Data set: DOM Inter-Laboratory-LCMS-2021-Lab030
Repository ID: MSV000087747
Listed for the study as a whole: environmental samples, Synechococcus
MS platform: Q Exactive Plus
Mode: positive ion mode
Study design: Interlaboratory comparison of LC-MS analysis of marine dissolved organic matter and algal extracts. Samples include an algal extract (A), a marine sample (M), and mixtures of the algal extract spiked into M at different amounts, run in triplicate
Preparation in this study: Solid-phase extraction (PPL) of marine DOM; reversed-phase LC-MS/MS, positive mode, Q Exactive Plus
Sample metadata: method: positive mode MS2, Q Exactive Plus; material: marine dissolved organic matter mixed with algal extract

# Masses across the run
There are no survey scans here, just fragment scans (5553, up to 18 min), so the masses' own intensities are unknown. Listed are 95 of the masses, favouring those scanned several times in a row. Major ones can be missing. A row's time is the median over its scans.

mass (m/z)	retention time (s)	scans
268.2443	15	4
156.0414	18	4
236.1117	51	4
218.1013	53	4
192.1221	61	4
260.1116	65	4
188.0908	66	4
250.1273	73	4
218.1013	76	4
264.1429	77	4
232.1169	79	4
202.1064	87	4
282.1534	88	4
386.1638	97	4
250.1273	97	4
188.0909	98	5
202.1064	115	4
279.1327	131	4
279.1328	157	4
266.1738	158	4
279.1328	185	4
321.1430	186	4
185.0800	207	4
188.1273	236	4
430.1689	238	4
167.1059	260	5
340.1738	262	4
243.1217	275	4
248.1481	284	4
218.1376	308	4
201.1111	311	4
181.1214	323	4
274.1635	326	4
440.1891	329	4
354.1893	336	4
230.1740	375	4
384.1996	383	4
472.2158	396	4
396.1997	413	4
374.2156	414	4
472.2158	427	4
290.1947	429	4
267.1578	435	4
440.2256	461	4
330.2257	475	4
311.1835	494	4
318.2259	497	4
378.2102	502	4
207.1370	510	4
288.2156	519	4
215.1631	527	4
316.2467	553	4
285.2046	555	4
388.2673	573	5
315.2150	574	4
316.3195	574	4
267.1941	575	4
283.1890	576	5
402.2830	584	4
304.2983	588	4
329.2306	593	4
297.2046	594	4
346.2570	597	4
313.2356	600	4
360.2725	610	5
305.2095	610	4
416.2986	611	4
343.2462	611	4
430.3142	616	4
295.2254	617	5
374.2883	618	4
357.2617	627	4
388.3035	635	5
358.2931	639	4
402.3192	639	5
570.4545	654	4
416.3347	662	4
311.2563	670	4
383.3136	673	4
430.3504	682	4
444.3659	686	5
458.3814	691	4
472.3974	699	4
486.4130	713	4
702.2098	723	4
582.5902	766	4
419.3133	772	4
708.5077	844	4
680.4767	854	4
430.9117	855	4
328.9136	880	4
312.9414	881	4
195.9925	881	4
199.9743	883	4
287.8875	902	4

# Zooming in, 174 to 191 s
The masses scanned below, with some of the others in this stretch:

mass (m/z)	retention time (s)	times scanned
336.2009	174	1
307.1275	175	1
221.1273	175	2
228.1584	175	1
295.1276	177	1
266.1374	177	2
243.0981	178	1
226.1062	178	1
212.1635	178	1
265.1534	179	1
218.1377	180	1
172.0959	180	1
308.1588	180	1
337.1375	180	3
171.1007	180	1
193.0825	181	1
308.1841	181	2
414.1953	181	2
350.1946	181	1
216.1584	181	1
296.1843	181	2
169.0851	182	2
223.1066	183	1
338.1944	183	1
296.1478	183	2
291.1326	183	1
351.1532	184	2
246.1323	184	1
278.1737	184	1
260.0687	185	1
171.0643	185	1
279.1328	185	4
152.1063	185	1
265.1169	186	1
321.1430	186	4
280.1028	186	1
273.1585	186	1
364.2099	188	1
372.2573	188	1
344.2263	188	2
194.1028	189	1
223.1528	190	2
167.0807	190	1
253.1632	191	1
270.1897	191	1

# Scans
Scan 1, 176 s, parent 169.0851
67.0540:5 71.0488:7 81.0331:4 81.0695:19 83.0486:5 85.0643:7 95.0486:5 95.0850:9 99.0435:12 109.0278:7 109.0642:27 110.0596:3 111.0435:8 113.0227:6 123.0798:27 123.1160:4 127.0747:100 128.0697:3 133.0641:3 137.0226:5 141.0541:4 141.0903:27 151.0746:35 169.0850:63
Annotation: The ion is C9H13O3+.
Annotated peaks: 169.0850 = precursor; 151.0746 = C9H11O2+; 141.0903 = C8H13O2+; 141.0541 = C7H9O3+; 127.0747 = C7H11O2+; 123.0798 = C8H11O+; 113.0227 = C5H5O3+; 111.0435 = C6H7O2+; 109.0642 = C7H9O+; 109.0278 = C6H5O2+; 99.0435 = C5H7O2+; 95.0850 = C7H11+; 95.0486 = C6H7O+; 85.0643 = C5H9O+; 83.0486 = C5H7O+; 81.0695 = C6H9+; 71.0488 = C4H7O+; 67.0540 = C5H7+

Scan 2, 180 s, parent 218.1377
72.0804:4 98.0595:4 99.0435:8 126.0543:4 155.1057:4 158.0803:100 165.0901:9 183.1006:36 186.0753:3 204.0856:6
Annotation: The ion is C10H20NO4+.
Annotated peaks: 183.1006 = C10H15O3+; 165.0901 = C10H13O2+; 158.0803 = C7H12NO3+; 155.1057 = C9H15O2+; 99.0435 = C5H7O2+

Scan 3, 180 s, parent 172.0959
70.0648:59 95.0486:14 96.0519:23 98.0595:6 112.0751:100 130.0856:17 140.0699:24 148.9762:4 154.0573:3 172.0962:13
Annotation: The ion is C8H14NO3+.
Annotated peaks: 172.0962 = precursor; 140.0699 = C7H10NO2+; 130.0856 = C6H12NO2+; 112.0751 = C6H10NO+; 98.0595 = C5H8NO+; 95.0486 = C6H7O+; 70.0648 = C4H8N+

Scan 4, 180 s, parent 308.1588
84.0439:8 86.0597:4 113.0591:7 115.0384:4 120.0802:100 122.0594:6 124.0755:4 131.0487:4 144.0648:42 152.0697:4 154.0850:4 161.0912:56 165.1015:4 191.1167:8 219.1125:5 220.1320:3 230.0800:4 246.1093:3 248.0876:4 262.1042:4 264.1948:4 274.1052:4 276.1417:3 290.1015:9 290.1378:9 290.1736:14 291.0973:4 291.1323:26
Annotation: C15H22N3O4+; most likely C15H21N3O4 as [M+H]+. No structure assigned. Likely class: Carboxylic acids and derivatives.
Annotated peaks: 291.1323 = C15H19N2O4+; 219.1125 = C12H15N2O2+; 191.1167 = C11H15N2O+; 165.1015 = C9H13N2O+; 161.0912 = C6H13N2O3+; 152.0697 = C8H10NO2+; 144.0648 = C6H10NO3+; 124.0755 = C7H10NO+; 122.0594 = C7H8NO+; 120.0802 = C8H10N+; 115.0384 = C5H7O3+; 113.0591 = C6H9O2+; 84.0439 = C4H6NO+

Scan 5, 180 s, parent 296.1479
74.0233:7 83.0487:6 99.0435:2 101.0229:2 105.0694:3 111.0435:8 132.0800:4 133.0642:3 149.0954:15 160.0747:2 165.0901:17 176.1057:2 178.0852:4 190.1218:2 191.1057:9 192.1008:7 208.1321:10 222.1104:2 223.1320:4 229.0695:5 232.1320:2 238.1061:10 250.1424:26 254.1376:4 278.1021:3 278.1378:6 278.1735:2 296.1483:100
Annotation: C15H22NO5+; most likely C15H21NO5 as [M+H]+. No structure assigned.
Annotated peaks: 296.1483 = precursor; 278.1378 = C15H20NO4+; 254.1376 = C13H20NO4+; 250.1424 = C14H20NO3+; 238.1061 = C12H16NO4+; 232.1320 = C14H18NO2+; 223.1320 = C13H19O3+; 222.1104 = C12H16NO3+; 208.1321 = C12H18NO2+; 192.1008 = C11H14NO2+; 191.1057 = C12H15O2+; 190.1218 = C12H16NO+; 178.0852 = C10H12NO2+; 176.1057 = C11H14NO+; 165.0901 = C10H13O2+; 160.0747 = C10H10NO+; 149.0954 = C10H13O+; 133.0642 = C9H9O+; 132.0800 = C9H10N+; 111.0435 = C6H7O2+; 105.0694 = C8H9+; 101.0229 = C4H5O3+; 99.0435 = C5H7O2+; 83.0487 = C5H7O+; 74.0233 = C2H4NO2+

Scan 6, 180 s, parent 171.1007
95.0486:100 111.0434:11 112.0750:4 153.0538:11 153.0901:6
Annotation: The ion is C9H15O3+.
Annotated peaks: 153.0901 = C9H13O2+; 111.0434 = C6H7O2+; 95.0486 = C6H7O+

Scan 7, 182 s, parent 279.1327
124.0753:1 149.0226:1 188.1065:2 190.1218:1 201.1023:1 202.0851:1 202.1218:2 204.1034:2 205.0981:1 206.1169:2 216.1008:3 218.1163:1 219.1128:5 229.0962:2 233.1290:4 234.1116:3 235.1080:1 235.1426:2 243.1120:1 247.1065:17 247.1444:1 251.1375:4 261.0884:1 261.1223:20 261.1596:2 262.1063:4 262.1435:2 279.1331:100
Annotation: Best ion formula, uncertain: C14H19N2O4+.
Annotated peaks: 279.1331 = precursor; 262.1063 = C14H16NO4+; 261.1223 = C14H17N2O3+; 251.1375 = C13H19N2O3+; 247.1065 = C13H15N2O3+; 243.1120 = C14H15N2O2+; 235.1426 = C13H19N2O2+; 234.1116 = C13H16NO3+; 229.0962 = C13H13N2O2+; 218.1163 = C13H16NO2+; 216.1008 = C13H14NO2+; 206.1169 = C12H16NO2+; 202.1218 = C13H16NO+; 202.0851 = C12H12NO2+; 190.1218 = C12H16NO+; 188.1065 = C12H14NO+; 149.0226 = C8H5O3+; 124.0753 = C7H10NO+

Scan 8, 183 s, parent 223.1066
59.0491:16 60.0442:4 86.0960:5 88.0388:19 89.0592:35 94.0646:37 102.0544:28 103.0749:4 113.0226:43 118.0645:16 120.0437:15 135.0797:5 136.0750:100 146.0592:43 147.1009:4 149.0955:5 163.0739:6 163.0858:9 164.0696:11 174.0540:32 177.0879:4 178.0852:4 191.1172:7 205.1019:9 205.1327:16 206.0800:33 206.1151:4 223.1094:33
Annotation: The ion is C11H15N2O3+. Likely class: Organooxygen compounds.
Annotated peaks: 206.0800 = C11H12NO3+; 178.0852 = C10H12NO2+; 174.0540 = C10H8NO2+; 164.0696 = C9H10NO2+; 163.0858 = C9H11N2O+; 163.0739 = C10H11O2+; 149.0955 = C10H13O+; 146.0592 = C9H8NO+; 136.0750 = C8H10NO+; 135.0797 = C9H11O+; 120.0437 = C7H6NO+; 118.0645 = C8H8N+; 113.0226 = C5H5O3+; 102.0544 = C4H8NO2+; 94.0646 = C6H8N+; 88.0388 = C3H6NO2+; 86.0960 = C5H12N+; 60.0442 = C2H6NO+; 59.0491 = C3H7O+

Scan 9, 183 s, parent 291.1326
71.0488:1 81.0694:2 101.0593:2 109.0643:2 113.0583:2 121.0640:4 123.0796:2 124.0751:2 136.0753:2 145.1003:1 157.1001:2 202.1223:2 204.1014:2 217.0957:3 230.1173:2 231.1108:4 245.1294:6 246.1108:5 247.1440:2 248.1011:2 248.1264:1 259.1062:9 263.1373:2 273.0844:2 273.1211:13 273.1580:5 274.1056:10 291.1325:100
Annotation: Appears at about the same time as scan 4, and together they fit one molecule, C15H21N3O4, as [M+H]+ there and [M+H-NH3]+ here. So this ion is probably C15H19N2O4+.
Annotated peaks: 291.1325 = precursor; 274.1056 = C15H16NO4+; 273.1211 = C15H17N2O3+; 263.1373 = C14H19N2O3+; 259.1062 = C14H15N2O3+; 248.1264 = C14H18NO3+; 246.1108 = C14H16NO3+; 231.1108 = C13H15N2O2+; 230.1173 = C14H16NO2+; 217.0957 = C12H13N2O2+; 204.1014 = C12H14NO2+; 202.1223 = C13H16NO+; 157.1001 = C12H13+; 145.1003 = C11H13+; 136.0753 = C8H10NO+; 124.0751 = C7H10NO+; 123.0796 = C8H11O+; 121.0640 = C8H9O+; 113.0583 = C6H9O2+; 109.0643 = C7H9O+; 101.0593 = C5H9O2+; 81.0694 = C6H9+; 71.0488 = C4H7O+

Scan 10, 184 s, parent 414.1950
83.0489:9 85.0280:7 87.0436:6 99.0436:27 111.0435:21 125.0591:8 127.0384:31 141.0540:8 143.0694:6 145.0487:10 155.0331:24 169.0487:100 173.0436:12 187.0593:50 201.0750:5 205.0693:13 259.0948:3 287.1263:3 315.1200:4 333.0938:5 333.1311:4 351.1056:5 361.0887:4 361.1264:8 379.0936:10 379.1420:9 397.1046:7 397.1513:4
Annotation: C16H32NO11+; most likely C16H28O11 as [M+NH4]+. No structure assigned. Likely class: Organooxygen compounds.
Annotated peaks: 205.0693 = C8H13O6+; 201.0750 = C9H13O5+; 187.0593 = C8H11O5+; 173.0436 = C7H9O5+; 169.0487 = C8H9O4+; 155.0331 = C7H7O4+; 145.0487 = C6H9O4+; 143.0694 = C7H11O3+; 141.0540 = C7H9O3+; 127.0384 = C6H7O3+; 125.0591 = C7H9O2+; 111.0435 = C6H7O2+; 99.0436 = C5H7O2+; 87.0436 = C4H7O2+; 85.0280 = C4H5O2+; 83.0489 = C5H7O+

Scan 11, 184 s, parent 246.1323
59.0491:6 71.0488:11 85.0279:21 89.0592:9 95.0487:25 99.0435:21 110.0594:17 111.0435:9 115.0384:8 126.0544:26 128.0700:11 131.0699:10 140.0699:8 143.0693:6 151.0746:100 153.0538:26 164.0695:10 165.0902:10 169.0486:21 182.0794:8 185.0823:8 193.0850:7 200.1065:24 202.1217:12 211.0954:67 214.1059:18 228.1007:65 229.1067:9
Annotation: The ion is C11H20NO5+.
Annotated peaks: 214.1059 = C10H16NO4+; 211.0954 = C11H15O4+; 193.0850 = C11H13O3+; 182.0794 = C9H12NO3+; 169.0486 = C8H9O4+; 165.0902 = C10H13O2+; 164.0695 = C9H10NO2+; 153.0538 = C8H9O3+; 151.0746 = C9H11O2+; 143.0693 = C7H11O3+; 131.0699 = C6H11O3+; 115.0384 = C5H7O3+; 111.0435 = C6H7O2+; 99.0435 = C5H7O2+; 95.0487 = C6H7O+; 89.0592 = C4H9O2+; 85.0279 = C4H5O2+; 71.0488 = C4H7O+; 59.0491 = C3H7O+

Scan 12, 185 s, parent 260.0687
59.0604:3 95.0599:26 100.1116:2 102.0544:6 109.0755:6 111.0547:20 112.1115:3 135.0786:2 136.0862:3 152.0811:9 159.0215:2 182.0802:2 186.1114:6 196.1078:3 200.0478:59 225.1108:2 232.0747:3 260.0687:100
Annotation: C9H14N3O4S+; most likely C9H13N3O4S as [M+H]+. No structure assigned. Likely class: Carboxylic acids and derivatives.
Annotated peaks: 260.0687 = precursor; 232.0747 = C8H14N3O3S+; 200.0478 = C7H10N3O2S+; 196.1078 = C9H14N3O2+; 152.0811 = C7H10N3O+; 136.0862 = C7H10N3+; 112.1115 = C7H14N+; 111.0547 = C5H7N2O+; 109.0755 = C6H9N2+; 102.0544 = C4H8NO2+; 95.0599 = C5H7N2+; 59.0604 = C2H7N2+

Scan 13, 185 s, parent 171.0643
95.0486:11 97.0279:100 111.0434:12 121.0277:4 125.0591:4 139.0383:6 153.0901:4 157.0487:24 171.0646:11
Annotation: The ion is C8H11O4+.
Annotated peaks: 171.0646 = precursor; 157.0487 = C7H9O4+; 139.0383 = C7H7O3+; 111.0434 = C6H7O2+; 97.0279 = C5H5O2+; 95.0486 = C6H7O+

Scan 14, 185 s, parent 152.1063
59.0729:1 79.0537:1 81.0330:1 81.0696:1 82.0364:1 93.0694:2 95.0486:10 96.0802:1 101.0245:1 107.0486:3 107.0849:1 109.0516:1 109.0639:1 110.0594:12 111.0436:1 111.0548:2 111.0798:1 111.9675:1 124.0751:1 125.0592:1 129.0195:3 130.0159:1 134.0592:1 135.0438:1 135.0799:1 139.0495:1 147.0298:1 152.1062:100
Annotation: The ion is C9H14NO+.
Annotated peaks: 152.1062 = precursor; 135.0799 = C9H11O+; 124.0751 = C7H10NO+; 111.0798 = C7H11O+; 110.0594 = C6H8NO+; 109.0639 = C7H9O+; 107.0849 = C8H11+; 107.0486 = C7H7O+; 96.0802 = C6H10N+; 95.0486 = C6H7O+; 93.0694 = C7H9+; 81.0696 = C6H9+; 81.0330 = C5H5O+; 79.0537 = C6H7+

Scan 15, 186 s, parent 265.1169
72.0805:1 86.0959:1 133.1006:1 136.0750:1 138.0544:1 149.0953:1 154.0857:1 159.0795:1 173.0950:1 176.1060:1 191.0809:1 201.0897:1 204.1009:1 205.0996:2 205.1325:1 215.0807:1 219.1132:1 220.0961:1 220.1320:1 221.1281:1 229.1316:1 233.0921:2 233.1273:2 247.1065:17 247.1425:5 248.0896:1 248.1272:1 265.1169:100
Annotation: The ion is C13H17N2O4+. This scan alone may not settle the call.
Annotated peaks: 265.1169 = precursor; 248.0896 = C13H14NO4+; 247.1065 = C13H15N2O3+; 221.1281 = C12H17N2O2+; 220.0961 = C12H14NO3+; 204.1009 = C12H14NO2+; 154.0857 = C8H12NO2+; 136.0750 = C8H10NO+; 86.0959 = C5H12N+; 72.0805 = C4H10N+

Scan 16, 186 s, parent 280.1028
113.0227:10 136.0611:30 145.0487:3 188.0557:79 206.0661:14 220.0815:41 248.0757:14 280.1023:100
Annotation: C11H14N5O4+; most likely C11H13N5O4 as [M+H]+. No structure assigned. Likely class: Carboxylic acids and derivatives.
Structure candidates for C11H13N5O4 [M+H]+, most likely first: COC(=O)CC(Nc1ncnc2nc[nH]c12)C(=O)OC (in silico) 17%; not listed 83%
Annotated peaks: 280.1023 = precursor; 248.0757 = C10H10N5O3+; 220.0815 = C9H10N5O2+; 206.0661 = C8H8N5O2+; 188.0557 = C8H6N5O+; 136.0611 = C5H6N5+; 113.0227 = C5H5O3+

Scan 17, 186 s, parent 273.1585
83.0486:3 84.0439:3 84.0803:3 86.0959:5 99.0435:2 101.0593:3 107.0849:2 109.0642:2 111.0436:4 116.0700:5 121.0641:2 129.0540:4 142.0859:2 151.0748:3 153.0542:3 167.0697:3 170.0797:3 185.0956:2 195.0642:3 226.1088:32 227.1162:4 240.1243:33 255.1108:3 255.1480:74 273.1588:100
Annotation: The ion is C16H21N2O2+.
Annotated peaks: 273.1588 = precursor; 255.1480 = C16H19N2O+; 240.1243 = C15H16N2O+•; 227.1162 = C14H15N2O+; 226.1088 = C14H14N2O+•; 116.0700 = C5H10NO2+; 111.0436 = C6H7O2+; 101.0593 = C5H9O2+; 86.0959 = C5H12N+; 84.0803 = C5H10N+

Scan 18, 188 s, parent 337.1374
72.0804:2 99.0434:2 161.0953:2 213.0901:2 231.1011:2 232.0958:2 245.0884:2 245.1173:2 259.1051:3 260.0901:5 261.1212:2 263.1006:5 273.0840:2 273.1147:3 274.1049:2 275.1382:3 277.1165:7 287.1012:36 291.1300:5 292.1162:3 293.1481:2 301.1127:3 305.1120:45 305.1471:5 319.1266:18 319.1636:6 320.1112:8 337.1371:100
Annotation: The ion is C16H21N2O6+.
Annotated peaks: 337.1371 = precursor; 320.1112 = C16H18NO6+; 319.1266 = C16H19N2O5+; 305.1120 = C15H17N2O5+; 293.1481 = C15H21N2O4+; 292.1162 = C15H18NO5+; 287.1012 = C15H15N2O4+; 277.1165 = C14H17N2O4+; 275.1382 = C15H19N2O3+; 263.1006 = C13H15N2O4+; 261.1212 = C14H17N2O3+; 260.0901 = C14H14NO4+; 232.0958 = C13H14NO3+; 231.1011 = C14H15O3+; 213.0901 = C14H13O2+; 161.0953 = C11H13O+; 99.0434 = C5H7O2+; 72.0804 = C4H10N+

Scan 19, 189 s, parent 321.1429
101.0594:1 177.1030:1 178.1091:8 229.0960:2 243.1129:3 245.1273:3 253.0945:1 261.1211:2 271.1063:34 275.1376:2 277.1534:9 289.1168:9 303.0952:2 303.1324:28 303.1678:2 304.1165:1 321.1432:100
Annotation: C16H21N2O5+; most likely C16H20N2O5 as [M+H]+. No structure assigned.
Annotated peaks: 321.1432 = precursor; 303.1324 = C16H19N2O4+; 289.1168 = C15H17N2O4+; 277.1534 = C15H21N2O3+; 275.1376 = C15H19N2O3+; 271.1063 = C15H15N2O3+; 261.1211 = C14H17N2O3+; 245.1273 = C14H17N2O2+; 229.0960 = C13H13N2O2+; 178.1091 = C10H14N2O+•

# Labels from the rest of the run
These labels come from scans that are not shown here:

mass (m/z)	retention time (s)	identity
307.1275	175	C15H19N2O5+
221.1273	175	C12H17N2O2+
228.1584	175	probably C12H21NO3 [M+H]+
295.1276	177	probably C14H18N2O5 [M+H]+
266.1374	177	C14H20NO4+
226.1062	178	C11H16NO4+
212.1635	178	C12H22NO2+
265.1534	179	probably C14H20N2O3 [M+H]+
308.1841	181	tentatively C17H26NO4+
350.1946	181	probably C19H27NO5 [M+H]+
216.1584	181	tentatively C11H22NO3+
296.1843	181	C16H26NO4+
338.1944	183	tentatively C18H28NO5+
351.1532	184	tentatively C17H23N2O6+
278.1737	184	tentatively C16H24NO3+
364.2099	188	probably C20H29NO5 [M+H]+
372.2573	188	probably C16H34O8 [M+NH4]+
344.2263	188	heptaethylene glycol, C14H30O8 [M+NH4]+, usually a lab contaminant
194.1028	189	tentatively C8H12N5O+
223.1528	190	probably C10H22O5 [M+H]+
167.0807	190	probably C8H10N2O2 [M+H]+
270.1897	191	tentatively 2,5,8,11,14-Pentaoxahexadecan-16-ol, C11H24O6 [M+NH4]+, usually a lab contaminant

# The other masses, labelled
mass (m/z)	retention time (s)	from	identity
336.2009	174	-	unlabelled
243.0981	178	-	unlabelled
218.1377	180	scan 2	C10H20NO4+
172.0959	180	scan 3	C8H14NO3+
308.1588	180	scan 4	probably C15H21N3O4 [M+H]+
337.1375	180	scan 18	C16H21N2O6+
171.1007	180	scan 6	C9H15O3+
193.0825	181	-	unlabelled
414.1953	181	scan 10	probably C16H28O11 [M+NH4]+
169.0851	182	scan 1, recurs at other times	C9H13O3+ (perhaps background, or a peak's tail)
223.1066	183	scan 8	C11H15N2O3+
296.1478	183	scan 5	probably C15H21NO5 [M+H]+
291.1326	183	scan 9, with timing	probably [M+H-NH3]+ of the molecule that gives 308.1588 (C15H21N3O4)
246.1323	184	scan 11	C11H20NO5+
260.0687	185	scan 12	probably C9H13N3O4S [M+H]+
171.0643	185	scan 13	C8H11O4+
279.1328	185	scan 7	tentatively C14H19N2O4+
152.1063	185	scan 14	C9H14NO+
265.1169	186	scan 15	probably C13H17N2O4+
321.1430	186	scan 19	probably C16H20N2O5 [M+H]+
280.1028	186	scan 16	probably C11H13N5O4 [M+H]+
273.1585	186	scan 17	C16H21N2O2+
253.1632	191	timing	probably [M+H]+ of the molecule that gives 270.1897 (tentatively 2,5,8,11,14-Pentaoxahexadecan-16-ol), usually a lab contaminant

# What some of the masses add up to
- At 180 s, 2 masses probably come from one molecule, C15H21N3O4: 308.1588 [M+H]+ and 291.1326 [M+H-NH3]+.
- At 191 s, 2 masses probably come from one molecule, tentatively 2,5,8,11,14-Pentaoxahexadecan-16-ol (C11H24O6), usually a lab contaminant: 270.1897 [M+NH4]+ and 253.1632 [M+H]+.